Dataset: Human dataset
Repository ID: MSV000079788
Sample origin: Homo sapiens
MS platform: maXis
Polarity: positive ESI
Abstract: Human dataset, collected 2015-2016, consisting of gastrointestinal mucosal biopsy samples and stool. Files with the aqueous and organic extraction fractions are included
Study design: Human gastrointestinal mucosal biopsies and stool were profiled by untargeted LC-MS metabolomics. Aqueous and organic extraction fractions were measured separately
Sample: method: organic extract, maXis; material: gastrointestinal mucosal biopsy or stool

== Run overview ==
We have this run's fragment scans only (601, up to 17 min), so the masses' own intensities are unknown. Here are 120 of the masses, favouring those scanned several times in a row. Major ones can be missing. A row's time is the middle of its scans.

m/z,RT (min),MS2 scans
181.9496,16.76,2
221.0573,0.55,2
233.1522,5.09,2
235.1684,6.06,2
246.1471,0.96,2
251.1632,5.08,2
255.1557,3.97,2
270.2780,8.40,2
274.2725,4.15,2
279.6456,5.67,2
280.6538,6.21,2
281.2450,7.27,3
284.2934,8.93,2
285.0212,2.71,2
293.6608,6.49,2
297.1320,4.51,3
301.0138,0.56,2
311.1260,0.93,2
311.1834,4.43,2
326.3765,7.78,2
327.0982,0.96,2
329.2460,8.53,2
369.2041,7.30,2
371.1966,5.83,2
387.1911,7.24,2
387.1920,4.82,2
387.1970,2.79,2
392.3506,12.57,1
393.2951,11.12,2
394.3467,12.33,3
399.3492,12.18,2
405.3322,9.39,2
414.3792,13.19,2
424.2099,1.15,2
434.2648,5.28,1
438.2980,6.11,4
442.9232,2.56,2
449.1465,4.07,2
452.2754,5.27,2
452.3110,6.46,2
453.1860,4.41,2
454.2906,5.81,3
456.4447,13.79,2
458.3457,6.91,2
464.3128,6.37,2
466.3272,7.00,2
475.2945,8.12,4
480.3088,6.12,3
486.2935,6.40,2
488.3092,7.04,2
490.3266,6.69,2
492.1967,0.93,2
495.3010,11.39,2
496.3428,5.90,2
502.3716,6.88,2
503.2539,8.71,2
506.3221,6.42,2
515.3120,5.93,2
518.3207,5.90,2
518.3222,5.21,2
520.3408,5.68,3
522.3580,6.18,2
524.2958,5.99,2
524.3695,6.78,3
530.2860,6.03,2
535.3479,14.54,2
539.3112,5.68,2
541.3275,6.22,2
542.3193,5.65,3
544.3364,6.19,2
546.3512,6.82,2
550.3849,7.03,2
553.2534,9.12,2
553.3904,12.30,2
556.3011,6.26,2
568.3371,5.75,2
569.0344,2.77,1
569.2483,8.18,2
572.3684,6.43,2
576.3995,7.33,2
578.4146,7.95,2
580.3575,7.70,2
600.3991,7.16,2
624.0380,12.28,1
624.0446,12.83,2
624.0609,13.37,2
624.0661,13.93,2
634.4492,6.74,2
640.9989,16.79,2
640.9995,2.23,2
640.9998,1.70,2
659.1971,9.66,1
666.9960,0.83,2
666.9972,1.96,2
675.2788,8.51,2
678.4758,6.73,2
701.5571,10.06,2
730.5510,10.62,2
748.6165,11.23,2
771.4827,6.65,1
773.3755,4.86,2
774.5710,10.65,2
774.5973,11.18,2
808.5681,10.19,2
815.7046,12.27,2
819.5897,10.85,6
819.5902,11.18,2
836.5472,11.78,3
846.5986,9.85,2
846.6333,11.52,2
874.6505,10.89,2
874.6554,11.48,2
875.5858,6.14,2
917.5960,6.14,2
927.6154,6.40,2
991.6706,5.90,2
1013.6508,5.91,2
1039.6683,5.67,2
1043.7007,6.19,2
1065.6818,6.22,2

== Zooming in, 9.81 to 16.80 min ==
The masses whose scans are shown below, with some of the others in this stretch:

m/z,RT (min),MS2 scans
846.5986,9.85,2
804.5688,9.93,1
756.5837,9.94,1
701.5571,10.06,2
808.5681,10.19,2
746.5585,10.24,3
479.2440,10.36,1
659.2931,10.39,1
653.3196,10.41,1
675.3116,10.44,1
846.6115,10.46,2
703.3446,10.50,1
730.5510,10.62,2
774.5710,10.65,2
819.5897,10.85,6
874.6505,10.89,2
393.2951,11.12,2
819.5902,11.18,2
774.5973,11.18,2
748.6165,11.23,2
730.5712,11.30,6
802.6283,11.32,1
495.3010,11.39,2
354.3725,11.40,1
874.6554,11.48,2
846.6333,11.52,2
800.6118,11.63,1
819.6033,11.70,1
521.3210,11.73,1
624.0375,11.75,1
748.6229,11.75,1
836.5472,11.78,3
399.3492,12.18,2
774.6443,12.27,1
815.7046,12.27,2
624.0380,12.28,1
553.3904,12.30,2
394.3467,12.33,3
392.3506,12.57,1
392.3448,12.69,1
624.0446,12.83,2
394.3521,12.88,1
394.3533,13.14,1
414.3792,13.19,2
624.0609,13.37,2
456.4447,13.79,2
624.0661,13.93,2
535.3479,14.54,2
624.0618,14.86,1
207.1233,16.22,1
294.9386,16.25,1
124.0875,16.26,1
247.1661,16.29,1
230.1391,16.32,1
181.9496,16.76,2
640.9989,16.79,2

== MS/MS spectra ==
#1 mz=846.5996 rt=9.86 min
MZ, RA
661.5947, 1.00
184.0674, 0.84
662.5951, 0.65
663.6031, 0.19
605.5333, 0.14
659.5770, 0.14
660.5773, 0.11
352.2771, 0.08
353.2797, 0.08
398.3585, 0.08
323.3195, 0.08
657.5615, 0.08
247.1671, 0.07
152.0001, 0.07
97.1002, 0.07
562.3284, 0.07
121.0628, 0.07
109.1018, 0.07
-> Best ion formula, uncertain: C49H85NO8P+. This scan alone may not settle the call.

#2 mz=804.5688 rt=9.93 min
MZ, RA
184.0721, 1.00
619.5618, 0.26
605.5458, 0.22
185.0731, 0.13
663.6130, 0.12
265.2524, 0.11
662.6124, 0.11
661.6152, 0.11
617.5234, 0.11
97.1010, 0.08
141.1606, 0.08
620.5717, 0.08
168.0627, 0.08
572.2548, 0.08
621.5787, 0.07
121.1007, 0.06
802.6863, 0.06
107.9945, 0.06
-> By mass alone: 121.1007 C9H13+, 97.1010 C7H13+.

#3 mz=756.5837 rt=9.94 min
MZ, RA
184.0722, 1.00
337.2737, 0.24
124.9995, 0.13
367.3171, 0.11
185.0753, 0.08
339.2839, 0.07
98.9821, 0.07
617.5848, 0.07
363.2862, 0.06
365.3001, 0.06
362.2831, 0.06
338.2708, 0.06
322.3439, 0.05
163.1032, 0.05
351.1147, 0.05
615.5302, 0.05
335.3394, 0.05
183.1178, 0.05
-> Best ion formula, uncertain: C43H83NO7P+.
Fragment ions: m/z 124.9995 C2H6O4P+; m/z 337.2737 C21H37O3+; m/z 362.2831 C26H36N+; m/z 363.2862 C23H39O3+; m/z 615.5302 C40H71O4+; m/z 617.5848 C41H77O3+

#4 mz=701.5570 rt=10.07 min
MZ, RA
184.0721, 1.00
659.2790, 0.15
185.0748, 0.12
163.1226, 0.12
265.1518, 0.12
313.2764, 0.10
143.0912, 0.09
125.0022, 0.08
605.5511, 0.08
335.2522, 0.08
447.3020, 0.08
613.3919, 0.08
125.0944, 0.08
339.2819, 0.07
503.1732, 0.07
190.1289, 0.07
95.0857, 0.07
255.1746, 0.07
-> Level 3: SM 34:2;O2 | C39H77N2O6P | [M+H]+. Only the total of carbons and double bonds is known.
Fragment ions: m/z 95.0857 C7H11+; m/z 163.1226 C10H15N2+; m/z 255.1746 C18H23O+

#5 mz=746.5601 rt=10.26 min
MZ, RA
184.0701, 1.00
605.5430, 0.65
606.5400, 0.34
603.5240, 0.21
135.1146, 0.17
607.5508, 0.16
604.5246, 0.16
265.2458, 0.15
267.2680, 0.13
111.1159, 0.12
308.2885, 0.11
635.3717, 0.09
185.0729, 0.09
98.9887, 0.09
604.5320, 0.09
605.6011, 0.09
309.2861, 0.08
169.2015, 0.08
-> Mass differences fit C2H8NO4P to 605.5430. By mass alone: 111.1159 C8H15+.

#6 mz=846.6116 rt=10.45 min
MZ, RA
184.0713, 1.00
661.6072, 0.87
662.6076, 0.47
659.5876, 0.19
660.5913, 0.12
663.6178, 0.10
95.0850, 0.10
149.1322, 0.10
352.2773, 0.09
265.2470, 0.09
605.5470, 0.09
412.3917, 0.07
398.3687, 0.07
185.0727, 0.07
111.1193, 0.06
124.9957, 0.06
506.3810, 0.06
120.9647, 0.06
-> By mass alone: 149.1322 C11H17+, 95.0850 C7H11+.

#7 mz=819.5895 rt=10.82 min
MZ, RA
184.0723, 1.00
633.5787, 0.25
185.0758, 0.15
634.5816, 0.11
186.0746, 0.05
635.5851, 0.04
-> A weak lead: PS 38:1, C44H84NO10P, [M+H]+. What was isolated is the M+1 isotope of that ion.

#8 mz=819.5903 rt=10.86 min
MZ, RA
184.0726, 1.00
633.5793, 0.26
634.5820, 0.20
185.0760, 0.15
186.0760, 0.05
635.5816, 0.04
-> Probably PS 38:1, C44H84NO10P, as [M+H]+. What was isolated is the M+1 isotope of that ion.

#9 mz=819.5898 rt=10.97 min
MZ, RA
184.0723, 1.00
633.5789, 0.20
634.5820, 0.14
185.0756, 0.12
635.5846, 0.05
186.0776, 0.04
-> Probably PS 38:1, C44H84NO10P, as [M+H]+. What was isolated is the M+1 isotope of that ion.

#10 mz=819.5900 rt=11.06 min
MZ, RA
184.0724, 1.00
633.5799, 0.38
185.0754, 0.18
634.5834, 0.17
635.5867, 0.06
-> A weak lead: PS 38:1, C44H84NO10P, [M+H]+. What was isolated is the M+1 isotope of that ion.

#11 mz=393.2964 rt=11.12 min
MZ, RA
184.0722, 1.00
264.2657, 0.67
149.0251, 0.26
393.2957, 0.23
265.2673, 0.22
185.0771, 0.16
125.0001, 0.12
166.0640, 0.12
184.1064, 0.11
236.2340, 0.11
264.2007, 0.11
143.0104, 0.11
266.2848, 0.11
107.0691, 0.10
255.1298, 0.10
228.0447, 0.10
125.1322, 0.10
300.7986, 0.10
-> By mass alone: 125.1322 C9H17+, 107.0691 C4H11O3+.

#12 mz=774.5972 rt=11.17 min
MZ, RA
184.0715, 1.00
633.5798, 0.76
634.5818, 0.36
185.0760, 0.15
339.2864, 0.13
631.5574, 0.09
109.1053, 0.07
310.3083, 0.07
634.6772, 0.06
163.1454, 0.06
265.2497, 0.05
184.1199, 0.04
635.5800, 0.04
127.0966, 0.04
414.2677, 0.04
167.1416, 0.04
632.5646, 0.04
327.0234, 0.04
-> The ion is C43H85NO8P+. Likely class: Glycerophospholipids.
Fragment ions: m/z 167.1416 C11H19O+; m/z 310.3083 C20H40NO+; m/z 339.2864 C21H39O3+; m/z 633.5798 C41H77O4+

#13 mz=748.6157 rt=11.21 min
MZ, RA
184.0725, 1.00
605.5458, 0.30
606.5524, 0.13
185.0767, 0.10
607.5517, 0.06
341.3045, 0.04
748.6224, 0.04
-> Lipid: PC O-34:0 (C42H86NO7P, [M+H]+).
Fragment ions: m/z 341.3045 C21H41O3+; m/z 605.5458 C39H73O4+; m/z 748.6224 C42H87NO7P+ precursor

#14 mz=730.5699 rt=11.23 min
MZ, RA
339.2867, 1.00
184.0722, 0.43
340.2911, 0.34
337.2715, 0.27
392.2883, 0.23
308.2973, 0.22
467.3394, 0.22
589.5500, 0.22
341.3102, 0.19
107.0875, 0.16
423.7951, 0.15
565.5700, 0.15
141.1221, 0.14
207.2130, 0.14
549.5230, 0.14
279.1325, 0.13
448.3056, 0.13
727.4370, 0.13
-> Best ion formula, uncertain: C41H81NO7P+.

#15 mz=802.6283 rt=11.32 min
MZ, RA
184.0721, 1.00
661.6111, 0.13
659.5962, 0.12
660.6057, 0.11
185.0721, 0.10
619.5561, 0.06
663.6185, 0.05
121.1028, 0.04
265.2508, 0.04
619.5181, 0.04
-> The ion is C45H89NO8P+. Likely class: Glycerophospholipids.
Fragment ions: m/z 265.2508 C18H33O+; m/z 659.5962 C43H79O4+; m/z 660.6057 C39H83NO4P+; m/z 661.6111 C43H81O4+

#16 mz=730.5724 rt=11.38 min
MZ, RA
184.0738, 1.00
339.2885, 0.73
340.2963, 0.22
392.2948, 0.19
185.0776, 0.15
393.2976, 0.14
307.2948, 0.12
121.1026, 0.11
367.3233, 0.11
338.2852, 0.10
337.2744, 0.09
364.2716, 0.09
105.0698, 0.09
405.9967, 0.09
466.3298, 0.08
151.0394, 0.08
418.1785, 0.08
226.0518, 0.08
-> The ion is C41H81NO7P+. Likely class: Glycerophospholipids.
Fragment ions: m/z 105.0698 C8H9+; m/z 151.0394 C8H7O3+; m/z 339.2885 C21H39O3+; m/z 367.3233 C26H41N+•; m/z 392.2948 C27H38NO+; m/z 393.2976 C24H41O4+; m/z 466.3298 C23H49NO6P+

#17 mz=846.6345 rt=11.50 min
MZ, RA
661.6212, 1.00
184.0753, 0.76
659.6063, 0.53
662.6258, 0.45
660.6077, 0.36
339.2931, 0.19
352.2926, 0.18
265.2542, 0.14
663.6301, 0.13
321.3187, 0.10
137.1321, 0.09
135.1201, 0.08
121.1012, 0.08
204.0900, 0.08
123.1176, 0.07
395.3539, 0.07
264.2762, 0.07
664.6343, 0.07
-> By mass alone: 137.1321 C10H17+, 121.1012 C9H13+.

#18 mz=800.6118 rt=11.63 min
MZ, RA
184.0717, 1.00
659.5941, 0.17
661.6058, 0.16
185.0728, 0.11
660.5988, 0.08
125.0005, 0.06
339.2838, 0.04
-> The ion is C45H87NO8P+.
Fragment ions: m/z 659.5941 C43H79O4+

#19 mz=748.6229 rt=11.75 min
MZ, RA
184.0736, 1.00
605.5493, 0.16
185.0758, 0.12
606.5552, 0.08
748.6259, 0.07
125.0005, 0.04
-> Level 3: PC O-34:0 | C42H86NO7P | [M+H]+. Only the total of carbons and double bonds is known.
Fragment ions: m/z 605.5493 C39H73O4+; m/z 748.6259 C42H87NO7P+ precursor

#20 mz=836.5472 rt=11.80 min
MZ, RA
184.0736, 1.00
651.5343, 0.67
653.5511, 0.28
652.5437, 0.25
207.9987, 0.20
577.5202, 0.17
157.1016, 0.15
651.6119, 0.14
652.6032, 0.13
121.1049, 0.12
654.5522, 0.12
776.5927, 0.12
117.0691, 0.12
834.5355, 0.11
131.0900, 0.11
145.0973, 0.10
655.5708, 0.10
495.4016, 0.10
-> By mass alone: 117.0691 C9H9+.

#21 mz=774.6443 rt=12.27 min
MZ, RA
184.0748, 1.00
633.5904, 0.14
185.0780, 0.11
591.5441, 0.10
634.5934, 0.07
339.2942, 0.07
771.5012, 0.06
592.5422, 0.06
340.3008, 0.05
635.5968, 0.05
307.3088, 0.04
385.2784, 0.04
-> Best ion formula, uncertain: C43H89N3O6P+.
Fragment ions: m/z 307.3088 C20H39N2+

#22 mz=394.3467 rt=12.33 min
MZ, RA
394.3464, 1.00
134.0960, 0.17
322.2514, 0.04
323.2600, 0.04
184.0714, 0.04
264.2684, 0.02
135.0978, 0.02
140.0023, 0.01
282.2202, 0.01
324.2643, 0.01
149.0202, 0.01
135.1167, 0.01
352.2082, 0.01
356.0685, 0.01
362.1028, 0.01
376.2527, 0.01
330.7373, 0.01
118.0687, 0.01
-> [M+H]+ of C28H43N; a weak lead is DODPA, CC(C)(C)CC(C)(C)c1ccc(Nc2ccc(C(C)(C)CC(C)(C)C)cc2)cc1 or something close to it. Likely class: Benzene and substituted derivatives.
Chance of each structure for C28H43N [M+H]+: DODPA, CC(C)(C)CC(C)(C)c1ccc(Nc2ccc(C(C)(C)CC(C)(C)C)cc2)cc1, p=47%; CCC(C)CC(C)(C)c1ccc(Nc2ccc(C(C)(C)CC(C)(C)C)cc2)cc1, p=5%; something else, p=48%
Fragment ions: m/z 134.0960 C9H12N+; m/z 135.1167 C10H15+; m/z 264.2684 C18H34N+; m/z 282.2202 C20H28N+; m/z 322.2514 C23H32N+ (loss of C5H12); m/z 323.2600 C23H33N+•; m/z 394.3464 C28H44N+ precursor

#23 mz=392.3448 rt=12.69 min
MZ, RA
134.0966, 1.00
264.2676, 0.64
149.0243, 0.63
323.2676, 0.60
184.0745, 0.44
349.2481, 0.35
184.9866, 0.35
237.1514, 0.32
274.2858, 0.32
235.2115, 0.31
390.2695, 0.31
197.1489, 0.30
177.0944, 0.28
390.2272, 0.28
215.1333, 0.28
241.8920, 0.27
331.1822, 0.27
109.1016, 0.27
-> By mass alone: 134.0966 C9H12N+, 109.1016 C8H13+.

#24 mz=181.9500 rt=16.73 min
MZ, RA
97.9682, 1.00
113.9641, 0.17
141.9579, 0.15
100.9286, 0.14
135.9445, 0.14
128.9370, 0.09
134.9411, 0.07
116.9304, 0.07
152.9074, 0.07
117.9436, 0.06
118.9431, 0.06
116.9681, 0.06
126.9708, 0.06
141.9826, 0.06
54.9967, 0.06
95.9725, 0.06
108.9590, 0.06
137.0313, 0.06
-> Likely inorganic or metal-containing ion.

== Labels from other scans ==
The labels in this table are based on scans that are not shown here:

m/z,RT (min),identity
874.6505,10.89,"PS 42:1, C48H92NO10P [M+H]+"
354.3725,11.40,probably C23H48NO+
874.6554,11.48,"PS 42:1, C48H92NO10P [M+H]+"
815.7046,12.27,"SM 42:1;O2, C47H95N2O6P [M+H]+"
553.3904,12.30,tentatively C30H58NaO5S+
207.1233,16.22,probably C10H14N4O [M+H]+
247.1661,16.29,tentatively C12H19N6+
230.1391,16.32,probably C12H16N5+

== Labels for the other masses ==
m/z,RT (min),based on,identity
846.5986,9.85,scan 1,tentatively C49H85NO8P+
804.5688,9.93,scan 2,not assigned
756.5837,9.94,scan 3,tentatively C43H83NO7P+
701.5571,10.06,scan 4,"SM 34:2;O2, C39H77N2O6P [M+H]+"
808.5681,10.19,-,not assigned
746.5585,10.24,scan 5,not assigned
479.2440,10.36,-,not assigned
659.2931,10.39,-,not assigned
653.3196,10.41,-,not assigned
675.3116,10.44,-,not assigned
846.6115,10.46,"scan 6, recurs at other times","not assigned (perhaps background, or a peak's tail)"
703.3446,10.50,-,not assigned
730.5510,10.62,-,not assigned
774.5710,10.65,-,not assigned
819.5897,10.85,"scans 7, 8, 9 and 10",perhaps an isotope peak of C44H85NO10P+
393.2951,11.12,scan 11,not assigned
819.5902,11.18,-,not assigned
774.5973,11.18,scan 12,C43H85NO8P+
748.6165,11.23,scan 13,"PC O-34:0, C42H86NO7P [M+H]+"
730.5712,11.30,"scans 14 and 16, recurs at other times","tentatively C41H81NO7P+ (perhaps background, or a peak's tail)"
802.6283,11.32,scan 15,C45H89NO8P+
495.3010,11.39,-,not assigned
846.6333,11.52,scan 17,not assigned
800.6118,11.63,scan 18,C45H87NO8P+
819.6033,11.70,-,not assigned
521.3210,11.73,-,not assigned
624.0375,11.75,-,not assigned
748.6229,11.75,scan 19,"PC O-34:0, C42H86NO7P [M+H]+"
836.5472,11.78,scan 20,not assigned
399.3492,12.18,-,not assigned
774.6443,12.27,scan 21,tentatively C43H89N3O6P+
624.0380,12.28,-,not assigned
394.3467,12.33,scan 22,"tentatively DODPA or an isomer, C28H43N [M+H]+, usually a lab contaminant"
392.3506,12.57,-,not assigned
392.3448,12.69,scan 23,not assigned
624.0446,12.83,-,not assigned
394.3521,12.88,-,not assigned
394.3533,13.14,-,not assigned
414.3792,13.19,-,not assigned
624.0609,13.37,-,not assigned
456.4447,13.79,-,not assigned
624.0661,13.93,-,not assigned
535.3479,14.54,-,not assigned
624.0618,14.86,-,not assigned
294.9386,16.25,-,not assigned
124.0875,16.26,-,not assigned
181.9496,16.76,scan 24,probably an inorganic or metal-containing ion
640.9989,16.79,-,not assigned